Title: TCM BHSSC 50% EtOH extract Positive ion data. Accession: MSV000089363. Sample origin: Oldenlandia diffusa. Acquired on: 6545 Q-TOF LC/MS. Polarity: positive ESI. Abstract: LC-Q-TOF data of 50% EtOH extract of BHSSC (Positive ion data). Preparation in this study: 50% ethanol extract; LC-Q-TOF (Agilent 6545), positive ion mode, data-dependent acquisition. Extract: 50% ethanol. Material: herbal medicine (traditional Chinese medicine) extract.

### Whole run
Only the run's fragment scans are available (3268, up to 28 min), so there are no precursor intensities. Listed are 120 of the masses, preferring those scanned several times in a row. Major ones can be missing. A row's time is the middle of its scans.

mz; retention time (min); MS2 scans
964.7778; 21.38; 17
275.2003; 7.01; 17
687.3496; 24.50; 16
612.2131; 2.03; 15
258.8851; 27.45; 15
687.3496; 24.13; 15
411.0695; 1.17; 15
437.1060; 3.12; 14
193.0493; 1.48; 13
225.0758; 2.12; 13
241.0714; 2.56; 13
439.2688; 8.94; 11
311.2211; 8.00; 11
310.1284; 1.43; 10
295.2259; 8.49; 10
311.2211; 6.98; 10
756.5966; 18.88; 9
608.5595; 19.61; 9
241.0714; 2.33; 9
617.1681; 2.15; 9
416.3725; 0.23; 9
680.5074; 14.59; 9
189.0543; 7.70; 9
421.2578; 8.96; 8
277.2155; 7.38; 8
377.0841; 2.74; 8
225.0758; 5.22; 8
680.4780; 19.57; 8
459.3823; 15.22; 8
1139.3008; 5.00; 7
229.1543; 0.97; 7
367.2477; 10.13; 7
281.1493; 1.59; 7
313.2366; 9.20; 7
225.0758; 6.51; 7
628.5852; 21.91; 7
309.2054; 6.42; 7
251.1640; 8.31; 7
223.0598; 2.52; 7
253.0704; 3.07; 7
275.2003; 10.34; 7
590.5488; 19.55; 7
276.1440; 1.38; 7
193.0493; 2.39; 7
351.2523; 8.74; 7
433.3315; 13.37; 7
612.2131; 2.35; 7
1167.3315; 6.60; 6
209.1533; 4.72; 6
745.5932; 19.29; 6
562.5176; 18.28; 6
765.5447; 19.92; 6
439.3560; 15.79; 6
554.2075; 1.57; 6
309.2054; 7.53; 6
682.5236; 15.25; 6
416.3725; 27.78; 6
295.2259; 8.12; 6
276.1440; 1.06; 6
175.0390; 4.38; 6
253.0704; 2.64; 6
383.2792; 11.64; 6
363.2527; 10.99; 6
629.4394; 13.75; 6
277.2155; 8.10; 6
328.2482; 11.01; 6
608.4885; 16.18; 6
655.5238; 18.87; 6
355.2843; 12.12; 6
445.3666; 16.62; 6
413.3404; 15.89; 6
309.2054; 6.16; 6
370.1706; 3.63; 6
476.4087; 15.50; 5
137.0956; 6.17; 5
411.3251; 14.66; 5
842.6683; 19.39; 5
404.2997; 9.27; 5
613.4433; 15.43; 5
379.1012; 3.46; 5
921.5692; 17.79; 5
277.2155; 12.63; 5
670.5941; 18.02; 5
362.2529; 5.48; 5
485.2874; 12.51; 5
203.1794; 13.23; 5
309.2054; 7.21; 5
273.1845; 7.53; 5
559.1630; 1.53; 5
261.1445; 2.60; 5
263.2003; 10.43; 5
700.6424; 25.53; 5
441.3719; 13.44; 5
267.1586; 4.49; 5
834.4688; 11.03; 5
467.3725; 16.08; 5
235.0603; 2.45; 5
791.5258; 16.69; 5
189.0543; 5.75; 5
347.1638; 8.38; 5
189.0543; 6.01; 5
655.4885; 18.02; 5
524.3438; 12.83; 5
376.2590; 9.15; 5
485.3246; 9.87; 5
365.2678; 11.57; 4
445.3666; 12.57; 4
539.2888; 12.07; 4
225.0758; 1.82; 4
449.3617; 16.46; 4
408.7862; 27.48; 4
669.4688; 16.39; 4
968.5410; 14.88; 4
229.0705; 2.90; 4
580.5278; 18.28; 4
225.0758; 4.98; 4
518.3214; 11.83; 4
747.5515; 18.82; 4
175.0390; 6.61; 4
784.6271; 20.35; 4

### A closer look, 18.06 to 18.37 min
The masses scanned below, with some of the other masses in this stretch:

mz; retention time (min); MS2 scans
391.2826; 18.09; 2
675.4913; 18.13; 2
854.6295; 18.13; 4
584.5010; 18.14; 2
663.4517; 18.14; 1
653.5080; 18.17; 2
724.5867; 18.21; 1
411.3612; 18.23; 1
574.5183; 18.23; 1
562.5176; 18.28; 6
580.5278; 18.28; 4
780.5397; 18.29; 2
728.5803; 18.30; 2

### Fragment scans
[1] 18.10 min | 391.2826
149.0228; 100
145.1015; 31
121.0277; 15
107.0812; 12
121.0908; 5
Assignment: Ion formula probably C24H39O4+. Confidence 0.64. Likely class: Benzene and substituted derivatives.
Peak assignments:
- 121.0277: C7H5O2+
- 149.0228: C8H5O3+

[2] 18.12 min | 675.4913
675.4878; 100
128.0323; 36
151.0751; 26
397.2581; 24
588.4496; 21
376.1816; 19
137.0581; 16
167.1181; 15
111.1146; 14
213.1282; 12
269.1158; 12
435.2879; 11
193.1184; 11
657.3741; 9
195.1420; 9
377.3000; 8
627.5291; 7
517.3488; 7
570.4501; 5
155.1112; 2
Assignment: Ion formula probably C37H68N2NaO7+. Another ion of the same compound would help confirm this.

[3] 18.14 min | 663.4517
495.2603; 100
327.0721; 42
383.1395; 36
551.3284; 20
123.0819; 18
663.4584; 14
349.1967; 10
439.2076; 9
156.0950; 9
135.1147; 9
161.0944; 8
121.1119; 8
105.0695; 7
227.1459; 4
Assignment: Ion formula probably C42H64O4P+. This spectrum alone may not be enough to confirm it. Much of the strong signal is not assigned to this ion.

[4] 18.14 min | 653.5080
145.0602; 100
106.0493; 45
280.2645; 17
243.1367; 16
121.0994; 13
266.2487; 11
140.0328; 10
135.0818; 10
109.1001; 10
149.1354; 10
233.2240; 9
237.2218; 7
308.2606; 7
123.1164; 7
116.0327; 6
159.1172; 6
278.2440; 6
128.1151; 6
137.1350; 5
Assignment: Likely formula C37H68N2O7 ([M+H]+, ion C37H69N2O7+). Confidence 0.76.
Peak assignments:
- 106.0493: C3H8NO3+
- 109.1001: C8H13+
- 116.0327: C4H6NO3+
- 123.1164: C9H15+
- 140.0328: C6H6NO3+
- 145.0602: C5H9N2O3+
- 243.1367: C16H19O2+
Chance of each structure for C37H68N2O7 [M+H]+:
- CC(C)CCCCCCCC=CCCC(=O)OC(CCCCCCCCCCCC(C)C)CC(=O)NCC(=O)NC(CO)C(=O)O 0.37
- CCCCCC=CCCCCCCCC(=O)OC(CCCCCCCC)CCCCCCCC(=O)NCC(=O)NC(CO)C(=O)O 0.06
- not listed 0.57

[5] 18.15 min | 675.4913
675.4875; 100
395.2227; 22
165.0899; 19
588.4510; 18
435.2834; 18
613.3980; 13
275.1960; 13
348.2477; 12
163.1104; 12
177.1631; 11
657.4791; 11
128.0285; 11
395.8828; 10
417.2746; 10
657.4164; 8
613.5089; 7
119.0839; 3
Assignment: Comes out with scan 4, and together they fit one molecule, C37H68N2O7, as [M+H]+ there and [M+Na]+ here. The ion is then C37H68N2NaO7+.

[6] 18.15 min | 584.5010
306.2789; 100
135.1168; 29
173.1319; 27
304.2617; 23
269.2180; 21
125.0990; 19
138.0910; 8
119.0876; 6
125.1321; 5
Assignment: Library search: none. Formula: undetermined. Low-mass fragments fit 173.1319 C13H17+, 138.0910 C8H12NO+, 125.1321 C9H17+.

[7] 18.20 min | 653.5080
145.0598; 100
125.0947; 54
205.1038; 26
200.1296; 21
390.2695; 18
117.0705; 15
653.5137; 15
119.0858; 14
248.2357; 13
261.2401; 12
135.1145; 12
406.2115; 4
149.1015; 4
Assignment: Likely formula C37H68N2O7 ([M+H]+, ion C37H69N2O7+). A better scan would help confirm this. Confidence 0.71.
Peak assignments:
- 119.0858: C9H11+
- 125.0947: C8H13O+
- 145.0598: C5H9N2O3+
- 200.1296: C13H16N2+•
- 248.2357: C17H30N+
- 261.2401: C15H33O3+
- 653.5137: C37H69N2O7+ precursor
Chance of each structure for C37H68N2O7 [M+H]+:
- CC(C)CCCCCCCC=CCCC(=O)OC(CCCCCCCCCCCC(C)C)CC(=O)NCC(=O)NC(CO)C(=O)O 0.23
- CCCCCC=CCCCCCCCC(=O)OC(CCCCCCCC)CCCCCCCC(=O)NCC(=O)NC(CO)C(=O)O 0.04
- not listed 0.73

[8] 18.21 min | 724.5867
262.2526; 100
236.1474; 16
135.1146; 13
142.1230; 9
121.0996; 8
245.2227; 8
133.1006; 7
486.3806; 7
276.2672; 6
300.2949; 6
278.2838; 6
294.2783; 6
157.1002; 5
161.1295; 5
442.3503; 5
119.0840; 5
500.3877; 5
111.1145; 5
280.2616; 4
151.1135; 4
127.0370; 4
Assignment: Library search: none. Formula: undetermined. Low-mass fragments fit 157.1002 C12H13+.

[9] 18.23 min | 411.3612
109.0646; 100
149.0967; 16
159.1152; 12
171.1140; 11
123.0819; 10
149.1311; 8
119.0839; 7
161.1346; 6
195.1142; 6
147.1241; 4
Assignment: Ion formula probably C29H47O+. Confidence 0.74. Likely class: Steroids and steroid derivatives.
Peak assignments:
- 109.0646: C7H9O+
- 149.1311: C11H17+
- 159.1152: C12H15+

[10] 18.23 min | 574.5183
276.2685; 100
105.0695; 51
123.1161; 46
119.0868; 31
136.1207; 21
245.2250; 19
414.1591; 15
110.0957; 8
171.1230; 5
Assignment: Ion formula probably C37H68NO3+.

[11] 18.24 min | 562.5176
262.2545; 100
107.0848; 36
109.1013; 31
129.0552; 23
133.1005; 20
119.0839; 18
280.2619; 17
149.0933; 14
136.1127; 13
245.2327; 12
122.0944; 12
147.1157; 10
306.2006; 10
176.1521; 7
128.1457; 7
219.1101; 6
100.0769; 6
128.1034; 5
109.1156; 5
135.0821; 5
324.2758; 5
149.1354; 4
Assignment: The ion is C36H68NO3+.

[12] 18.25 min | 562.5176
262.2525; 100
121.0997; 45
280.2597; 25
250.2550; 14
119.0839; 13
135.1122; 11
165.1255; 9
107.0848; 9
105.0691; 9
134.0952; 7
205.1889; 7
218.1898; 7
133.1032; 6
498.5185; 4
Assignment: A weak lead: Cer 36:3;O2, C36H67NO3, [M+H]+. Confidence 0.57.
Peak assignments:
- 105.0691: C8H9+
- 107.0848: C8H11+
- 134.0952: C9H12N+
- 218.1898: C15H24N+
- 262.2525: C18H32N+

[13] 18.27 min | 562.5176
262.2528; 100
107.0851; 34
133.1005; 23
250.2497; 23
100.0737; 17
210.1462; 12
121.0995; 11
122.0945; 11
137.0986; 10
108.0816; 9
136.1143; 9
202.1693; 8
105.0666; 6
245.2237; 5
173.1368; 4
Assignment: The ion is C36H68NO3+.

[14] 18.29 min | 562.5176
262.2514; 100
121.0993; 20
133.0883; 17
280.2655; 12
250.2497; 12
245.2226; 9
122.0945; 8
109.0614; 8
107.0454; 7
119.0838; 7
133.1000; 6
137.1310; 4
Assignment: A weak lead: Cer 36:3;O2, C36H67NO3, [M+H]+. Confidence 0.57.
Peak assignments:
- 137.1310: C10H17+
- 262.2514: C18H32N+

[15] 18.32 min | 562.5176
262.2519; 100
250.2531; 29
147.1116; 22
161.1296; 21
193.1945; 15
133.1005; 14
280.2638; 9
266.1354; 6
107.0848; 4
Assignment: A weak lead: Cer 36:3;O2, C36H67NO3, [M+H]+. A better scan would help confirm this. Confidence 0.55.
Peak assignments:
- 107.0848: C8H11+
- 193.1945: C14H25+
- 262.2519: C18H32N+

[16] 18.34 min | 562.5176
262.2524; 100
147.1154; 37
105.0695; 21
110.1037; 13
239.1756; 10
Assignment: Likely formula C36H67NO3 ([M+H]+, ion C36H68NO3+). Confidence 0.75.
Peak assignments:
- 105.0695: C8H9+
- 147.1154: C11H15+
- 262.2524: C18H32N+

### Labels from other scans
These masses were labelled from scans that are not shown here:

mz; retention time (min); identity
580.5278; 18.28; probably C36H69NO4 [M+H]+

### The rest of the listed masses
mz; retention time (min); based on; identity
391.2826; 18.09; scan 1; tentatively C24H39O4+
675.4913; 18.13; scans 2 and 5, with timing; probably [M+Na]+ of the molecule that gives 653.5080 (C37H68N2O7)
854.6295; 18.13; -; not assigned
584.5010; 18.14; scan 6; not assigned
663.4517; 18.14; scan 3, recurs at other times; tentatively C42H64O4P+ (the spectrum may be mixed) (perhaps background, or a peak's tail)
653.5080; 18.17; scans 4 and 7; probably C37H68N2O7 [M+H]+
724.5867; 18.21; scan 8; not assigned
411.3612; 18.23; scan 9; tentatively C29H47O+
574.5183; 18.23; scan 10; tentatively C37H68NO3+
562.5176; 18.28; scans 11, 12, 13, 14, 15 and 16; tentatively Cer 36:3;O2, C36H67NO3 [M+H]+
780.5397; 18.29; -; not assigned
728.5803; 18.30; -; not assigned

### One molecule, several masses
- At 18.17 min, 2 masses probably come from one molecule, C37H68N2O7: 653.5080 [M+H]+ and 675.4913 [M+Na]+.